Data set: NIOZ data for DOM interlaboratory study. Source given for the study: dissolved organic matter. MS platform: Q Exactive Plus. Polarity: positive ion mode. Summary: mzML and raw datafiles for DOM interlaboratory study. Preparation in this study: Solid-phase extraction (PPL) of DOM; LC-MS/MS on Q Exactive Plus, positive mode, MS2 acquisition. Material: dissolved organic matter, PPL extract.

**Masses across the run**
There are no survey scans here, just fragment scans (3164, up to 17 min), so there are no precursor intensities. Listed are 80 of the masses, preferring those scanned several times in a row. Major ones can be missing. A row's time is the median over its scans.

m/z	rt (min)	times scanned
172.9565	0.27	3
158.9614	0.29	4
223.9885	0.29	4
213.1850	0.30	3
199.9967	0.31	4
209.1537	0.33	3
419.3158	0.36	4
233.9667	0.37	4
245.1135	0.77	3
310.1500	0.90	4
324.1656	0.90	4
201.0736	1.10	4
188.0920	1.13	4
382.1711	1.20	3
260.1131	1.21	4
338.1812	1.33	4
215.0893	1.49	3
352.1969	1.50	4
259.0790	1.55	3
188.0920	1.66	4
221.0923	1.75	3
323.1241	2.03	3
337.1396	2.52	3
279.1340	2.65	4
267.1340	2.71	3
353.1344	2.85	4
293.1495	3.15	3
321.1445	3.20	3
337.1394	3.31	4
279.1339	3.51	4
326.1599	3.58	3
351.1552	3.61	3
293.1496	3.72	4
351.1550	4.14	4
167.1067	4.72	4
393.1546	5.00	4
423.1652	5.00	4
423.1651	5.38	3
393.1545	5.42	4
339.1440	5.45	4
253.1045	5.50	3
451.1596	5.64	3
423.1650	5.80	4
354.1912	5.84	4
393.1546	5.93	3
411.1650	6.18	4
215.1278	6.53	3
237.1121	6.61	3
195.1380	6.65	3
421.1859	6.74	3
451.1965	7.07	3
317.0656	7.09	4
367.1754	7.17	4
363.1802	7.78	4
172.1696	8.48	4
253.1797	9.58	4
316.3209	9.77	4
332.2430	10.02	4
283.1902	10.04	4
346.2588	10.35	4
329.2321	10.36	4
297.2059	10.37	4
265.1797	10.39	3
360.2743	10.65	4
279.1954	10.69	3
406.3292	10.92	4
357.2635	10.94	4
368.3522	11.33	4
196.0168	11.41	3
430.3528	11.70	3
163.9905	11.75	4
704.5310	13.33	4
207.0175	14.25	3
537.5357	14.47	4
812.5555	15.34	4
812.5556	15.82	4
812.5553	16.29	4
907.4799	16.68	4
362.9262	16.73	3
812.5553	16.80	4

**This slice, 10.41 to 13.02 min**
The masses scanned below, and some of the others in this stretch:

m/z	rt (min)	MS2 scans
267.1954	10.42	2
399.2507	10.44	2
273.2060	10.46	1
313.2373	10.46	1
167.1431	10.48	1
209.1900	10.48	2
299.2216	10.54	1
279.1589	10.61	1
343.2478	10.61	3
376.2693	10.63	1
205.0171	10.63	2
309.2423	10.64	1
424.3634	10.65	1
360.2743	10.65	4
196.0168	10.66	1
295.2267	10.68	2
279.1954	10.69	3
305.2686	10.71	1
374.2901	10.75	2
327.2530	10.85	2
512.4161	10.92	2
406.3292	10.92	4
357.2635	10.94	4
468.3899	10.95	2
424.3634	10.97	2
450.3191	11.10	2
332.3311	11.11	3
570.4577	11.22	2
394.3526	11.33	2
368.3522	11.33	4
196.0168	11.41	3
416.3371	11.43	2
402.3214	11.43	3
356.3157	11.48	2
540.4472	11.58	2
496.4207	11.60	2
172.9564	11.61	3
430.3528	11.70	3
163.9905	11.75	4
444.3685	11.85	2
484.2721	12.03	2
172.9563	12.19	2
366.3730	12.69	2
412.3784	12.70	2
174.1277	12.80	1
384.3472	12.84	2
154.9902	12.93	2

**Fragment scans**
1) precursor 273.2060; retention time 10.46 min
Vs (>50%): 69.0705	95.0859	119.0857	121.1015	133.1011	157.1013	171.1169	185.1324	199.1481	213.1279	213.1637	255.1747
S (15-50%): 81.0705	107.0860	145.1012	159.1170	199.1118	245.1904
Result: Ion formula probably C15H29O4+.
Peak formulas, by exact mass:
- 69.0705 C5H9+
- 81.0705 C6H9+
- 95.0859 C7H11+
- 107.0860 C8H11+
- 119.0857 C9H11+
- 121.1015 C9H13+
- 133.1011 C10H13+
- 145.1012 C11H13+
- 157.1013 C12H13+
- 159.1170 C12H15+
- 171.1169 C13H15+
- 185.1324 C14H17+

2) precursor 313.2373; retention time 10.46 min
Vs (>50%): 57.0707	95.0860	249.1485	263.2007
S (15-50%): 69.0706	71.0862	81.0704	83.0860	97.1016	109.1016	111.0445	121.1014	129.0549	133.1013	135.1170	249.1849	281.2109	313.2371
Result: C18H33O4+; most likely C18H32O4 as [M+H]+. No structure assigned.
Peak formulas, by exact mass:
- 57.0707 C4H9+
- 69.0706 C5H9+
- 71.0862 C5H11+
- 81.0704 C6H9+
- 83.0860 C6H11+
- 95.0860 C7H11+
- 97.1016 C7H13+
- 109.1016 C8H13+
- 111.0445 C6H7O2+
- 121.1014 C9H13+
- 129.0549 C6H9O3+
- 133.1013 C10H13+
- 135.1170 C10H15+
- 249.1849 C16H25O2+
- 263.2007 C17H27O2+
- 313.2371 C18H33O4+ precursor

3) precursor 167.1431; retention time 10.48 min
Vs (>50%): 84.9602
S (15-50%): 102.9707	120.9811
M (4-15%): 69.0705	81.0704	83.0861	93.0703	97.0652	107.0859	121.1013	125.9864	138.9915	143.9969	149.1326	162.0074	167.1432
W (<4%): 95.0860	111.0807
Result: Composition C11H19O+; not identified further. Much of the strong signal is not assigned to this ion.

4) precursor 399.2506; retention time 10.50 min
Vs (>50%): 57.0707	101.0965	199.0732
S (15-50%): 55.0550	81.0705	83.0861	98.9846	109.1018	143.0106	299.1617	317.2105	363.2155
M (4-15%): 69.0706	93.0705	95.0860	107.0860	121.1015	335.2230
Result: Likely Tri(butoxyethyl)phosphate, CCCCOCCOP(=O)(OCCOCCCC)OCCOCCCC (C18H39O7P, [M+H]+). Likely class: Organic phosphoric acids and derivatives.
Candidates for C18H39O7P [M+H]+, with the chance of each:
- Tri(butoxyethyl)phosphate, CCCCOCCOP(=O)(OCCOCCCC)OCCOCCCC, p=0.80
- tris[2-(2-methylpropoxy)ethyl] phosphate, CC(C)COCCOP(=O)(OCCOCC(C)C)OCCOCC(C)C, p=0.04
- not listed, p=0.16
Peak formulas, by exact mass:
- 55.0550 C4H7+
- 57.0707 C4H9+
- 69.0706 C5H9+
- 81.0705 C6H9+
- 83.0861 C6H11+
- 93.0705 C7H9+
- 95.0860 C7H11+
- 98.9846 H4O4P+
- 101.0965 C6H13O+
- 107.0860 C8H11+
- 109.1018 C8H13+
- 121.1015 C9H13+
- 143.0106 C2H8O5P+
- 199.0732 C6H16O5P+
- 299.1617 C12H28O6P+

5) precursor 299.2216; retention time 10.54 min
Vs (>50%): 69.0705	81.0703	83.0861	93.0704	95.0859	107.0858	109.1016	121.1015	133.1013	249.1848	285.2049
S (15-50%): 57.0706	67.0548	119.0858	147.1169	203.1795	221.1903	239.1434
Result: Tentatively the lipid FA 16:2;O2 methyl ester (C17H30O4, [M+H]+).
Peak formulas, by exact mass:
- 57.0706 C4H9+
- 67.0548 C5H7+
- 69.0705 C5H9+
- 81.0703 C6H9+
- 83.0861 C6H11+
- 93.0704 C7H9+
- 95.0859 C7H11+
- 107.0858 C8H11+
- 109.1016 C8H13+
- 119.0858 C9H11+
- 121.1015 C9H13+
- 133.1013 C10H13+
- 147.1169 C11H15+
- 203.1795 C15H23+
- 221.1903 C15H25O+ (C2H6O3 lost)
- 249.1848 C16H25O2+

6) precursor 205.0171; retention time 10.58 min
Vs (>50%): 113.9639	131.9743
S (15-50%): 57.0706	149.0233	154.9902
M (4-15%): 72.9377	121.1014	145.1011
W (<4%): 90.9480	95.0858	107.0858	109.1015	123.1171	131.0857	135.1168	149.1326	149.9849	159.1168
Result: Reads as inorganic or metal-containing ion.

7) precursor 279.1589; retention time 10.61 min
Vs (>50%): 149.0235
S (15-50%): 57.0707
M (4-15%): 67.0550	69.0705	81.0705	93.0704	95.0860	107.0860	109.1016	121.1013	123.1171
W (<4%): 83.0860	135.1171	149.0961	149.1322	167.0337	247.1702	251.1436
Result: C16H23O4+; most likely C16H22O4 as [M+H]+. No structure assigned. Likely class: Benzene and substituted derivatives.
Peak formulas, by exact mass:
- 57.0707 C4H9+
- 67.0550 C5H7+
- 69.0705 C5H9+
- 81.0705 C6H9+
- 93.0704 C7H9+
- 95.0860 C7H11+
- 107.0860 C8H11+
- 109.1016 C8H13+
- 121.1013 C9H13+
- 123.1171 C9H15+
- 149.0235 C8H5O3+

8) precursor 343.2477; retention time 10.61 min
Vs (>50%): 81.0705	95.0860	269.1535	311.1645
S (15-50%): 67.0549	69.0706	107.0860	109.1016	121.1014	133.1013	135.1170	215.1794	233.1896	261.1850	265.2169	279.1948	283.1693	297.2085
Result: C19H35O5+; most likely C19H34O5 as [M+H]+. No structure assigned.
Peak formulas, by exact mass:
- 67.0549 C5H7+
- 69.0706 C5H9+
- 81.0705 C6H9+
- 95.0860 C7H11+
- 107.0860 C8H11+
- 109.1016 C8H13+
- 121.1014 C9H13+
- 133.1013 C10H13+
- 135.1170 C10H15+
- 215.1794 C16H23+
- 261.1850 C17H25O2+
- 265.2169 C17H29O2+ (C2H6O3 lost)

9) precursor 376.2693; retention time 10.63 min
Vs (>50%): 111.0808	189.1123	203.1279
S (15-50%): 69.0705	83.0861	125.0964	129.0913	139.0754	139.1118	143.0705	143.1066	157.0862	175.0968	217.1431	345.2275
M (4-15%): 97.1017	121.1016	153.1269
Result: C19H38NO6+; most likely C19H34O6 as [M+NH4]+. No structure assigned.
Peak formulas, by exact mass:
- 69.0705 C5H9+
- 83.0861 C6H11+
- 97.1017 C7H13+
- 111.0808 C7H11O+
- 121.1016 C9H13+
- 125.0964 C8H13O+
- 129.0913 C7H13O2+
- 139.0754 C8H11O2+
- 139.1118 C9H15O+
- 143.0705 C7H11O3+
- 143.1066 C8H15O2+
- 153.1269 C10H17O+
- 157.0862 C8H13O3+
- 175.0968 C8H15O4+
- 189.1123 C9H17O4+
- 203.1279 C10H19O4+
- 345.2275 C18H33O6+ (CH5N lost)

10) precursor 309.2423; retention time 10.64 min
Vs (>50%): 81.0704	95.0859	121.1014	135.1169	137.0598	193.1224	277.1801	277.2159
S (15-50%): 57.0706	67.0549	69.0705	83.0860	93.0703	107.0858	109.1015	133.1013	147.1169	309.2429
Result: Composition C19H33O3+; not identified further.
Peak formulas, by exact mass:
- 57.0706 C4H9+
- 67.0549 C5H7+
- 69.0705 C5H9+
- 81.0704 C6H9+
- 83.0860 C6H11+
- 93.0703 C7H9+
- 95.0859 C7H11+
- 107.0858 C8H11+
- 109.1015 C8H13+
- 121.1014 C9H13+
- 133.1013 C10H13+
- 135.1169 C10H15+
- 137.0598 C8H9O2+
- 147.1169 C11H15+
- 193.1224 C12H17O2+
- 309.2429 C19H33O3+ precursor

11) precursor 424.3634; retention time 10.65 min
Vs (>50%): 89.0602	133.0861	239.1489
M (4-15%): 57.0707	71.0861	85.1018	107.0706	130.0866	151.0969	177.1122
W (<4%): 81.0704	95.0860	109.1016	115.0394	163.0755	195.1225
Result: [M+NH4]+ of C22H46O6; probably Laureth-5, CCCCCCCCCCCCOCCOCCOCCOCCOCCO or a near isomer. Likely class: Organooxygen compounds.
Peak formulas, by exact mass:
- 57.0707 C4H9+
- 71.0861 C5H11+
- 85.1018 C6H13+
- 107.0706 C4H11O3+
- 151.0969 C6H15O4+
- 239.1489 C10H23O6+

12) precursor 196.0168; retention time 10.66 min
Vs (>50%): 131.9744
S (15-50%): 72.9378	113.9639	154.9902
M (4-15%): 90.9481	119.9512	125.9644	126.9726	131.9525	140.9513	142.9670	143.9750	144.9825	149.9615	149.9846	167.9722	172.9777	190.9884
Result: Reads as inorganic or metal-containing ion.

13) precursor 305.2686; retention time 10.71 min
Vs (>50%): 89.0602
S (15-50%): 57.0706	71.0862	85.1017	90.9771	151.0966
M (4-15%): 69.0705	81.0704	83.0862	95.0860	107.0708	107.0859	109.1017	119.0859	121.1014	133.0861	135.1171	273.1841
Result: [M+H]+ of C17H36O4; a weak lead is 2-[2-(2-undecoxyethoxy)ethoxy]ethanol, CCCCCCCCCCCOCCOCCOCCO or something close to it.
Peak formulas, by exact mass:
- 57.0706 C4H9+
- 69.0705 C5H9+
- 71.0862 C5H11+
- 81.0704 C6H9+
- 83.0862 C6H11+
- 85.1017 C6H13+
- 95.0860 C7H11+
- 107.0708 C4H11O3+
- 107.0859 C8H11+
- 109.1017 C8H13+
- 119.0859 C9H11+
- 121.1014 C9H13+
- 135.1171 C10H15+
- 151.0966 C6H15O4+

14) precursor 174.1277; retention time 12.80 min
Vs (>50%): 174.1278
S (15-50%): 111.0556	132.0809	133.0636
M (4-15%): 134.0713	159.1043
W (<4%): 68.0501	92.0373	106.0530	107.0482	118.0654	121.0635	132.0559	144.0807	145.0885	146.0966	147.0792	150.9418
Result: C12H16N+; most likely C12H15N as [M+H]+. No structure assigned.

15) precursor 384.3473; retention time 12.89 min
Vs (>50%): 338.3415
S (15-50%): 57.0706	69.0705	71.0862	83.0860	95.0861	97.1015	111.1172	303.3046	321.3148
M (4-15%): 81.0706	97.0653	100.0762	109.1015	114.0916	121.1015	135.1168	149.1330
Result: Composition C23H46NO3+; not identified further.
Peak formulas, by exact mass:
- 57.0706 C4H9+
- 69.0705 C5H9+
- 71.0862 C5H11+
- 81.0706 C6H9+
- 83.0860 C6H11+
- 95.0861 C7H11+
- 97.0653 C6H9O+
- 97.1015 C7H13+
- 100.0762 C5H10NO+
- 109.1015 C8H13+
- 111.1172 C8H15+
- 114.0916 C6H12NO+
- 121.1015 C9H13+
- 135.1168 C10H15+
- 149.1330 C11H17+
- 303.3046 C22H39+

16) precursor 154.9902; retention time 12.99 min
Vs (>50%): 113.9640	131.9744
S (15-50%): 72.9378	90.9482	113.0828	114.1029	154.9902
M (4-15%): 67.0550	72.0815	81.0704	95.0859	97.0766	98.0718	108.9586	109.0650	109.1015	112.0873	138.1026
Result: Reads as iron adduct ion (FeC4H7N2O+).

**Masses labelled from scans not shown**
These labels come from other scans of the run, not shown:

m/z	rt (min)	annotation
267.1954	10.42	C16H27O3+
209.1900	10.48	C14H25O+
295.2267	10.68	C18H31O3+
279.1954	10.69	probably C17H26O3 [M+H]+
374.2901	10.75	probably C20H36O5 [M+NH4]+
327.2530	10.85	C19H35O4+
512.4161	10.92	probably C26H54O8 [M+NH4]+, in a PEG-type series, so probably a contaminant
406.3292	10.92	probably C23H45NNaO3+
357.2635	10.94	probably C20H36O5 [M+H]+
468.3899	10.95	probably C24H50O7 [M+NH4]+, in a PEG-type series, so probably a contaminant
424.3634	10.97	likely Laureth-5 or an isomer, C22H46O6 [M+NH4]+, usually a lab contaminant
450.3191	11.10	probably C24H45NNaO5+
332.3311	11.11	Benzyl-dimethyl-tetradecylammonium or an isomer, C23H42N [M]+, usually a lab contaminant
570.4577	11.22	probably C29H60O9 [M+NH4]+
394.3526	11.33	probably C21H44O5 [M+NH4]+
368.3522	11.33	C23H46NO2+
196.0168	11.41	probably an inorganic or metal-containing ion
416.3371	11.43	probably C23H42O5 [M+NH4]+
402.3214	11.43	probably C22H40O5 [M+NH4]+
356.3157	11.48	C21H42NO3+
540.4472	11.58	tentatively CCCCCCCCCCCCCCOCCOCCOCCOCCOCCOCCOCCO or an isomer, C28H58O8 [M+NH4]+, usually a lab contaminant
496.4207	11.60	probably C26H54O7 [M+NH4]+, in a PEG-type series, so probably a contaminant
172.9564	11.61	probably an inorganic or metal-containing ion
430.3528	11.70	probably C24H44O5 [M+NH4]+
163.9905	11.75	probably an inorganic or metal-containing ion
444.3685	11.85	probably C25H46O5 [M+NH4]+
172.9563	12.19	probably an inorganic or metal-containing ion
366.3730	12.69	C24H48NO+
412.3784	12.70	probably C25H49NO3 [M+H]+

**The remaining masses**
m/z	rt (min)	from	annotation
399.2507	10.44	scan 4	likely Tri(butoxyethyl)phosphate, C18H39O7P [M+H]+, usually a lab contaminant
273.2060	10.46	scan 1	tentatively C15H29O4+
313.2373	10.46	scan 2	probably C18H32O4 [M+H]+
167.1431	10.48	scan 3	probably C11H19O+ (the spectrum may be mixed)
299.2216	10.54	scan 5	tentatively FA 16:2;O2 methyl ester, C17H30O4 [M+H]+
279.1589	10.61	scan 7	probably C16H22O4 [M+H]+
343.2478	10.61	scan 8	probably C19H34O5 [M+H]+
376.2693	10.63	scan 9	probably C19H34O6 [M+NH4]+
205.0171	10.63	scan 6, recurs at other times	probably an inorganic or metal-containing ion (perhaps background, or a peak's tail)
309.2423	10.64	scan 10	C19H33O3+
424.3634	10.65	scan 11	likely Laureth-5 or an isomer, C22H46O6 [M+NH4]+, usually a lab contaminant
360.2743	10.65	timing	probably [M+NH4]+ of the molecule that gives 343.2478 (C19H34O5)
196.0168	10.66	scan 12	probably an inorganic or metal-containing ion
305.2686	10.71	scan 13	tentatively 2-[2-(2-undecoxyethoxy)ethoxy]ethanol or an isomer, C17H36O4 [M+H]+, usually a lab contaminant
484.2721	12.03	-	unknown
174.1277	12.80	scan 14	probably C12H15N [M+H]+
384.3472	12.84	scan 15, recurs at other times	C23H46NO3+ (perhaps background, or a peak's tail)
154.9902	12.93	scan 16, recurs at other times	probably an iron adduct ion (perhaps background, or a peak's tail)

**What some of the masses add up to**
- At 10.61 min, 2 masses probably come from one molecule, C19H34O5: 343.2478 [M+H]+ and 360.2743 [M+NH4]+.